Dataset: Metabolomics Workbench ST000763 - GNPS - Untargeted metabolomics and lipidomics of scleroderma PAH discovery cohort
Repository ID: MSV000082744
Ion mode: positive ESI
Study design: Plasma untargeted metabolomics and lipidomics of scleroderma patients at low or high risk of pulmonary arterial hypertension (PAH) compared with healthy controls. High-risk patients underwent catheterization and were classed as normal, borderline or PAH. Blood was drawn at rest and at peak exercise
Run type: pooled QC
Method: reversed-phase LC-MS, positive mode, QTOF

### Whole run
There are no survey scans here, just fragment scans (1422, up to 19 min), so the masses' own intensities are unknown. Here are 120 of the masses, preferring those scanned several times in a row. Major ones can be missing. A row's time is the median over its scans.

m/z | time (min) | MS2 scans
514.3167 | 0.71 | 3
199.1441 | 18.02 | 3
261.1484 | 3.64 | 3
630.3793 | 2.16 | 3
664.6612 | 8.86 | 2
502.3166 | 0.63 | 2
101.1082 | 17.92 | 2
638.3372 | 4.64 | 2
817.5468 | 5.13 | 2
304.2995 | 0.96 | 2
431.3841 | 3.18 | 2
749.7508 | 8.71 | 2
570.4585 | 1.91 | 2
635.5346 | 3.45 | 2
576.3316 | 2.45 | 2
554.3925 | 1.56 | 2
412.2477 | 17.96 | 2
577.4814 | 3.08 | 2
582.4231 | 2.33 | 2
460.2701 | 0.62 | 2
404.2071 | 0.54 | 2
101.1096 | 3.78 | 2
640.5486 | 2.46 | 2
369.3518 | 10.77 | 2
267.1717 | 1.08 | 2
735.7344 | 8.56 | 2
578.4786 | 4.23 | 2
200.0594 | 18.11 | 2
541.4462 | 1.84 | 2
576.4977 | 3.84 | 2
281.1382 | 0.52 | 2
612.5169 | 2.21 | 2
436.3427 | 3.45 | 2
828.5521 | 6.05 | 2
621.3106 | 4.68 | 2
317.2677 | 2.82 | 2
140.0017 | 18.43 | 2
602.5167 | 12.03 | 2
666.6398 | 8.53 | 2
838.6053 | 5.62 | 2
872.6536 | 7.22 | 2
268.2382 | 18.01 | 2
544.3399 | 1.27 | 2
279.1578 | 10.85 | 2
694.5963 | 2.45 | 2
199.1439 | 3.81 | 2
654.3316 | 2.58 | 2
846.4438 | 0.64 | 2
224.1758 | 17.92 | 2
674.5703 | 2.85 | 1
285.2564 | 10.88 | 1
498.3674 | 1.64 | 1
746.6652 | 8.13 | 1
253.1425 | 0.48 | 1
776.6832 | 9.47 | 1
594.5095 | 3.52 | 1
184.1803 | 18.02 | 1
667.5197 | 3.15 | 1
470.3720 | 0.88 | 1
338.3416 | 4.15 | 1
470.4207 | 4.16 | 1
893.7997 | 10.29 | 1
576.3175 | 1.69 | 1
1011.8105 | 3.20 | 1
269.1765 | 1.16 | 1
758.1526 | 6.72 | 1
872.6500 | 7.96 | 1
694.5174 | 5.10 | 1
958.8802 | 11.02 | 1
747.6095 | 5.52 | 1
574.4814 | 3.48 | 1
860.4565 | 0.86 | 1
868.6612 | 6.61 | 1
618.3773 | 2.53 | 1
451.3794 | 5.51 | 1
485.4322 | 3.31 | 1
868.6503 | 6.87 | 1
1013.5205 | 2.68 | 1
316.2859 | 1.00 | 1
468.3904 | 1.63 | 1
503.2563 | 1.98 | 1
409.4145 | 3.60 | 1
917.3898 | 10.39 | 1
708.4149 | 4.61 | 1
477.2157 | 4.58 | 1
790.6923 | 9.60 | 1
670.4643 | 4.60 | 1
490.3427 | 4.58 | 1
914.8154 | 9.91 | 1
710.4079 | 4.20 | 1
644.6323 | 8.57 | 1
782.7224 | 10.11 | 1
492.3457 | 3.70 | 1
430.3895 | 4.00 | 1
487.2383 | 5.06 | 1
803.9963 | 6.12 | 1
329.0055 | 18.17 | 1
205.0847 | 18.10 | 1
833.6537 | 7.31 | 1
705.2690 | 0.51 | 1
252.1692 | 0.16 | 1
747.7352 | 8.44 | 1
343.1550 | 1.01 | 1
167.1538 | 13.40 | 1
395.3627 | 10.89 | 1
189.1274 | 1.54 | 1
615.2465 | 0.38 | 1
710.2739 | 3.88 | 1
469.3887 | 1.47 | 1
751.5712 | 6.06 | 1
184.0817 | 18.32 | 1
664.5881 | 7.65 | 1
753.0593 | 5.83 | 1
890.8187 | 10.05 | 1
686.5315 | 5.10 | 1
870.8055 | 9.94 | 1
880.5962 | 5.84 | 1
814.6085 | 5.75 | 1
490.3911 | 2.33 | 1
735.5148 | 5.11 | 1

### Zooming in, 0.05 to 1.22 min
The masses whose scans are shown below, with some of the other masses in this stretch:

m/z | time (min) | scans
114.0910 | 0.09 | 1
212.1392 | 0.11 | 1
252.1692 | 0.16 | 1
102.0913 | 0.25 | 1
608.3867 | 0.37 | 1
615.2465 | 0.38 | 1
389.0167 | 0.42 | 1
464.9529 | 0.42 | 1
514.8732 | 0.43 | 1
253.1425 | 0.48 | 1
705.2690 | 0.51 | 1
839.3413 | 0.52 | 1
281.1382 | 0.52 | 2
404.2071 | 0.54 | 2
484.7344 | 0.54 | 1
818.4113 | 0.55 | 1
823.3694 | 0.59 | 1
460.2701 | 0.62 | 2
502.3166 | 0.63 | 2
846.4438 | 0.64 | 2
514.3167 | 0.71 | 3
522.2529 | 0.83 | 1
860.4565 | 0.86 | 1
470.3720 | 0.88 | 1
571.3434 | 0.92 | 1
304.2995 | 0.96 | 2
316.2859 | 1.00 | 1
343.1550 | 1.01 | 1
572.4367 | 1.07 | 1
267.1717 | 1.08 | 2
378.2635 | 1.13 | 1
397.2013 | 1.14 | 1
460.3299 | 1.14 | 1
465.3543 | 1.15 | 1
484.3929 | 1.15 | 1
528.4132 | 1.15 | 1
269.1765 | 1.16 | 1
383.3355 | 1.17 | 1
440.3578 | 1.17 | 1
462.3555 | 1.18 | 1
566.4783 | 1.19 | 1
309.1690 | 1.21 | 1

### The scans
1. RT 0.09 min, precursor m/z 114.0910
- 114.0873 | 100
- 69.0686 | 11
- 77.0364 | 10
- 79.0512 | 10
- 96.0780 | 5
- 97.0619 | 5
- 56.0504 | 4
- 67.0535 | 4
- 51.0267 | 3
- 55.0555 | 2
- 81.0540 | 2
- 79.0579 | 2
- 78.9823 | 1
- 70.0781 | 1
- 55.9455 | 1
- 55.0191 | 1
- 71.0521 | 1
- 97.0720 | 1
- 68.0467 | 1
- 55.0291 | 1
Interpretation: Losses from the precursor: CH3NO to 69.0686. Small ions: 67.0535 C5H7+, 56.0504 C3H6N+, 55.0291 C2H3N2+.

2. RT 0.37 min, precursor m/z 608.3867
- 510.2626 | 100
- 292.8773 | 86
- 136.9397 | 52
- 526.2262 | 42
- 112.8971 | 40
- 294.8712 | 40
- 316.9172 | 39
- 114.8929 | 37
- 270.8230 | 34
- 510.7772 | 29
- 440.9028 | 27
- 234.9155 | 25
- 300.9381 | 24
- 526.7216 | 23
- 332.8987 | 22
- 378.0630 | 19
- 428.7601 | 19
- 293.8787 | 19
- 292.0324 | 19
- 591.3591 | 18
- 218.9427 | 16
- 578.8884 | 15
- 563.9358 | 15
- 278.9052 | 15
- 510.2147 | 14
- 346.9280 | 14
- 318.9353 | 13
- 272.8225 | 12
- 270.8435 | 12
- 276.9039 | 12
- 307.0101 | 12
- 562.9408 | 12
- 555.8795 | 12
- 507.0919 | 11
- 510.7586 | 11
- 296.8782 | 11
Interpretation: Tentative composition C26H58NO14+. This scan alone may not settle the call.

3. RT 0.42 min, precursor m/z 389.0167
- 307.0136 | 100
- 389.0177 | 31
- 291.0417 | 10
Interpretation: Tentative composition C16H12F2KN2O3S+. This ion alone may not settle the call.
Fragment ions: 389.0177 C16H12F2KN2O3S+ (precursor); 307.0136 C12H10F2KN2OS+ (C4H2O2 lost)

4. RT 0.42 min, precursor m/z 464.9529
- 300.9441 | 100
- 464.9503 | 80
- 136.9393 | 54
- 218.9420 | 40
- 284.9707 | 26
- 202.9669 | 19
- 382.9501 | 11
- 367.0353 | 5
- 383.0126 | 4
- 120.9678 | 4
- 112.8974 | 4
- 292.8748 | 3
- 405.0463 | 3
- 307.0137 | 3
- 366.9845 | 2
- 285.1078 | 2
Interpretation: Likely inorganic or metal-containing ion.

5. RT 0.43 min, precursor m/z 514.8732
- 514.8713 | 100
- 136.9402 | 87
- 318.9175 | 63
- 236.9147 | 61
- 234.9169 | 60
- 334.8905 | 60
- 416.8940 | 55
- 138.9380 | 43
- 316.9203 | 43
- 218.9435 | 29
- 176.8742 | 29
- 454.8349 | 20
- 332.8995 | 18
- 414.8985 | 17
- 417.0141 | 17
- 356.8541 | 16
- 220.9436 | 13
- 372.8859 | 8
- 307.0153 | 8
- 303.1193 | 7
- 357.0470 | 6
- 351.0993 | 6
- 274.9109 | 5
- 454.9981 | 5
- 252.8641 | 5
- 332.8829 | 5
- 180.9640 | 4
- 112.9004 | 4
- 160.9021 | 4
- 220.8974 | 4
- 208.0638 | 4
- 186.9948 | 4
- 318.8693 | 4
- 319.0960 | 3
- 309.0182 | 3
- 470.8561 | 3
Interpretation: Likely inorganic or metal-containing ion.

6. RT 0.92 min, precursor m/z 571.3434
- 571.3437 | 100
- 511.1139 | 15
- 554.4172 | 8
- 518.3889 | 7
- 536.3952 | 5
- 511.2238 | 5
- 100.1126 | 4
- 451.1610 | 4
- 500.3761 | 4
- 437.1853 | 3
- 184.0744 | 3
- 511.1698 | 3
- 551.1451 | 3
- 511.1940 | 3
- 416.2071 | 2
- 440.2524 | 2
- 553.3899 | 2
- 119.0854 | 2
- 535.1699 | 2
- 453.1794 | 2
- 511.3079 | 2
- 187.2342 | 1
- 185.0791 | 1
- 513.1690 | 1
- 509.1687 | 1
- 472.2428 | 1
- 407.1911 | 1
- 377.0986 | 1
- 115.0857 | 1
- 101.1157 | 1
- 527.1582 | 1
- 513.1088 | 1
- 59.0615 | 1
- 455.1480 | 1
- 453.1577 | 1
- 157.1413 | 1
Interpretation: Small ions: 119.0854 C9H11+, 100.1126 C6H14N+.

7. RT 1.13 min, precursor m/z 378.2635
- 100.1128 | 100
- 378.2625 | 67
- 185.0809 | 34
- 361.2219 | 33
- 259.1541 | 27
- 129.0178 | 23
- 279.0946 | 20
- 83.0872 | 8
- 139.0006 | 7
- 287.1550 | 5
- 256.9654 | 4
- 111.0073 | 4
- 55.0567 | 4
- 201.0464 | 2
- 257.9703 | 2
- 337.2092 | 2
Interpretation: C22H36NO4+; most likely C22H35NO4 as [M+H]+. No structure assigned. This scan alone may not settle the call.
Structure candidates for C22H35NO4 [M+H]+, most likely first: CCCCCCCCOC(=O)c1ccccc1C(=O)OCCN(CC)CC, p=14%; none of these, p=86%
Fragment ions: 378.2625 C22H36NO4+ (precursor); 185.0809 C9H13O4+ (C13H23N lost); 129.0178 C5H5O4+; 111.0073 C5H3O3+; 100.1128 C6H14N+

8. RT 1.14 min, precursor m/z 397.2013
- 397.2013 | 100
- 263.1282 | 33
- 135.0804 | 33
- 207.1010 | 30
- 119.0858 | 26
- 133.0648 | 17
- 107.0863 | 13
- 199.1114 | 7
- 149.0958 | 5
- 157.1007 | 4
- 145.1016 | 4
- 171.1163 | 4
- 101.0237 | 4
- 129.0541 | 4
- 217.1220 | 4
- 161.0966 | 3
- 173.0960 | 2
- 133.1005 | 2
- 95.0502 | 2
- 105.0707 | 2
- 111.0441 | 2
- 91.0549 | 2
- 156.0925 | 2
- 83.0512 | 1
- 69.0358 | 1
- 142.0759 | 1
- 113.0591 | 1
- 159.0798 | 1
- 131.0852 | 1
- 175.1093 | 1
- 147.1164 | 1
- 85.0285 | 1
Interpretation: Tentative composition C24H29O5+.
Structure candidates for C24H30O6 [M+H-H2O]+, most likely first: Dimethyldibenzylidene sorbitol, Cc1ccc(C2OC3COC(c4ccc(C)c(C)c4)OC3C(C(O)CO)O2)cc1C, p=10%; Cc1cc(C)cc(C2OC3COC(c4cc(C)cc(C)c4)OC3C(C(O)CO)O2)c1, p=3%; none of these, p=87%
Fragment ions: 397.2013 C24H29O5+ (precursor); 263.1282 C15H19O4+ (C9H10O lost); 217.1220 C14H17O2+ (C10H12O3 lost); 207.1010 C12H15O3+ (C12H14O2 lost); 199.1114 C14H15O+ (C10H14O4 lost); 173.0960 C12H13O+; 171.1163 C13H15+; 161.0966 C11H13O+; 157.1007 C12H13+; 149.0958 C10H13O+; 145.1016 C11H13+; 135.0804 C9H11O+; 133.1005 C10H13+; 133.0648 C9H9O+; 129.0541 C6H9O3+; 119.0858 C9H11+; 111.0441 C6H7O2+; 107.0863 C8H11+; 105.0707 C8H9+; 101.0237 C4H5O3+; 95.0502 C6H7O+; 91.0549 C7H7+

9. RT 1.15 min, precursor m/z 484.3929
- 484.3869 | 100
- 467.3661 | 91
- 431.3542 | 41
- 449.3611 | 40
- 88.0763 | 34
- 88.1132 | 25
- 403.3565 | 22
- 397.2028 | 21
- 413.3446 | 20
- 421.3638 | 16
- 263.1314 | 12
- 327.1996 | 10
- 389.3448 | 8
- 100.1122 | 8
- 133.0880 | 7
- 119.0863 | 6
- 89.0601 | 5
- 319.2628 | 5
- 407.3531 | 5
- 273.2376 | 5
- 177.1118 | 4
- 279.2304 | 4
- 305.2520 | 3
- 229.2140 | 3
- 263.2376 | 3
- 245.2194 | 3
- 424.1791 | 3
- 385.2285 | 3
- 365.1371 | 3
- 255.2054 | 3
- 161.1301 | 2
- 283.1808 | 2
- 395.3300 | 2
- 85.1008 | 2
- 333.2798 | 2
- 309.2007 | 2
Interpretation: Losses from the precursor: NH3 to 467.3661. Small ions: 119.0863 C9H11+, 100.1122 C6H14N+, 89.0601 C4H9O2+, 88.0763 C4H10NO+.

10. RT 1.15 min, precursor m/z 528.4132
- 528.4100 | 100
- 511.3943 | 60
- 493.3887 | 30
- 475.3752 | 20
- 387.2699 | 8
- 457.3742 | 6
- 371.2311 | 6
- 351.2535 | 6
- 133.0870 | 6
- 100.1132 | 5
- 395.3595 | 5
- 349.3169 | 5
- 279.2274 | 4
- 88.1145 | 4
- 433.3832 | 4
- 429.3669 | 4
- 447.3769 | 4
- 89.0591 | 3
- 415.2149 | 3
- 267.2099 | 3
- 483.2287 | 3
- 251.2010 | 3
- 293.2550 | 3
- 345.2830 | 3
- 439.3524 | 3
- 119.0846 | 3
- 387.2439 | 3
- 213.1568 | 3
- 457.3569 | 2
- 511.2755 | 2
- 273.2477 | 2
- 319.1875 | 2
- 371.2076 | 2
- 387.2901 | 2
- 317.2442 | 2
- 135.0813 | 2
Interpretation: Tentative composition C26H58NO9+. This scan alone may not settle the call.

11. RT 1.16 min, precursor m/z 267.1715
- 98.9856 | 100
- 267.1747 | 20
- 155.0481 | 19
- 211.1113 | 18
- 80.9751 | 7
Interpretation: Ion formula C12H28O4P+; adduct and structure open. May be an in-source fragment.

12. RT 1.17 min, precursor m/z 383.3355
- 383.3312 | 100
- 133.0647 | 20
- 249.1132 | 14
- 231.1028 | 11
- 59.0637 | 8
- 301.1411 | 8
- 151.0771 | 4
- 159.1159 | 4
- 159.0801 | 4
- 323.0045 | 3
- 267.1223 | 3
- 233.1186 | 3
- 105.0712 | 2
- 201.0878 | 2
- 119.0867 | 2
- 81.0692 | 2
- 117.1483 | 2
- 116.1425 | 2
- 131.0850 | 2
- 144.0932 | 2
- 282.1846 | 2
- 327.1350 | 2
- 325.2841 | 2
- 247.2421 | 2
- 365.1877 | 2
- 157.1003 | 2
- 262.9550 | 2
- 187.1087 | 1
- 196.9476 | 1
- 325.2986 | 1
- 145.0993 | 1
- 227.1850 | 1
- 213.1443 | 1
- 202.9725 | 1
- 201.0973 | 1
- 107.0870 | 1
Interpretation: Small ions: 131.0850 C10H11+, 81.0692 C6H9+.

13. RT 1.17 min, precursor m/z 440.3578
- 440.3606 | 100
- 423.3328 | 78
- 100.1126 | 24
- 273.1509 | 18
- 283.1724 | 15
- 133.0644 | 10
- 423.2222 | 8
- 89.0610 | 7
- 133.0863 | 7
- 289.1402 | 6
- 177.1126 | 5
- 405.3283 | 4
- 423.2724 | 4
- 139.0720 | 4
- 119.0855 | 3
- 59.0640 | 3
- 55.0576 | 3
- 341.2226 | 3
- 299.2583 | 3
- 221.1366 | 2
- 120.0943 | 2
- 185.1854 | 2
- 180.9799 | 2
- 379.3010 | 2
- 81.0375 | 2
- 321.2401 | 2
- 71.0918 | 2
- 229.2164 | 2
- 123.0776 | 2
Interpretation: Ion formula C22H50NO7+; adduct and structure open. Likely class: Organooxygen compounds. This scan alone may not settle the call.
Fragment ions: 440.3606 C22H50NO7+ (precursor); 423.3328 C22H47O7+ (NH3 lost); 177.1126 C8H17O4+; 133.0863 C6H13O3+; 133.0644 C9H9O+; 119.0855 C9H11+

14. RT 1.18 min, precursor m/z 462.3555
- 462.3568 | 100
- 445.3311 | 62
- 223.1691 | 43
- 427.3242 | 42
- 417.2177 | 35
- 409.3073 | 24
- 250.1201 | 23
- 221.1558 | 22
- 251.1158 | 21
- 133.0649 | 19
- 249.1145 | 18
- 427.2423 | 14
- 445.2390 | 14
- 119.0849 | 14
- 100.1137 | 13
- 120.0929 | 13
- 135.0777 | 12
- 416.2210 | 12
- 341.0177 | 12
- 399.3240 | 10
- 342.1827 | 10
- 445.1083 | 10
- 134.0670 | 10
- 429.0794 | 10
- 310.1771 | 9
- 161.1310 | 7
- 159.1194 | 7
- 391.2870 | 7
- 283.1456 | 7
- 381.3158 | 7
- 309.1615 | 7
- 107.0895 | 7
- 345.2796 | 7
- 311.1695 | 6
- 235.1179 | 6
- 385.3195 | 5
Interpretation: Tentative composition C28H48NO4+. This scan alone may not settle the call.

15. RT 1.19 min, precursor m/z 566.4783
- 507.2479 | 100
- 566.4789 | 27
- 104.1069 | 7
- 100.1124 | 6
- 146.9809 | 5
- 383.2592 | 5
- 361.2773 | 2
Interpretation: Small ions: 104.1069 C5H14NO+, 100.1124 C6H14N+.

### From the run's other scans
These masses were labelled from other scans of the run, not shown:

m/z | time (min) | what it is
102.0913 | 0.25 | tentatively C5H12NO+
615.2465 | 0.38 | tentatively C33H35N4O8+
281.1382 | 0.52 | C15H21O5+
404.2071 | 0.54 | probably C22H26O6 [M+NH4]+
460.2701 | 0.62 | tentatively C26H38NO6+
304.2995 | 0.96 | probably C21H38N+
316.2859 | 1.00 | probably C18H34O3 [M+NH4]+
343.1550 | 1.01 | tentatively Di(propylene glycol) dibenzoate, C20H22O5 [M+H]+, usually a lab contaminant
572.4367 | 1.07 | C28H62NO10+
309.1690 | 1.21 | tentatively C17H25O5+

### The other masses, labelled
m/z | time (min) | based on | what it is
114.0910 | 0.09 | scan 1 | no label
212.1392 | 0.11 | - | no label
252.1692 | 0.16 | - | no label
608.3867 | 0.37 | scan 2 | tentatively C26H58NO14+
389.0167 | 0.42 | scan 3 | tentatively C16H12F2KN2O3S+
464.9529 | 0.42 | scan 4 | probably an inorganic or metal-containing ion
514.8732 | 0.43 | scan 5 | probably an inorganic or metal-containing ion
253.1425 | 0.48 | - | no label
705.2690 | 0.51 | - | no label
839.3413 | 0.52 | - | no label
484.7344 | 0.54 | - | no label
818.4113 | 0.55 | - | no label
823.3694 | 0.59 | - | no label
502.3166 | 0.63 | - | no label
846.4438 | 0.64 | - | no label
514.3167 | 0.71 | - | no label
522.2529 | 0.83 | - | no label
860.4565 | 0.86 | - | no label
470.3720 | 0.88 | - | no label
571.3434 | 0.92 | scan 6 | no label
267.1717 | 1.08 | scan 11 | probably C12H28O4P+
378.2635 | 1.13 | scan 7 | probably C22H35NO4 [M+H]+
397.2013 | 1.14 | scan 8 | tentatively C24H29O5+
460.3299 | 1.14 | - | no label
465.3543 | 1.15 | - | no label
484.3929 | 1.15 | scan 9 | no label
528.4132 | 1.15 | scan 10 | tentatively C26H58NO9+
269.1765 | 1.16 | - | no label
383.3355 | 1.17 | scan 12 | no label
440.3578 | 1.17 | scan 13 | probably C22H50NO7+
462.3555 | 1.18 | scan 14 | tentatively C28H48NO4+
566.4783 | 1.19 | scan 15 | no label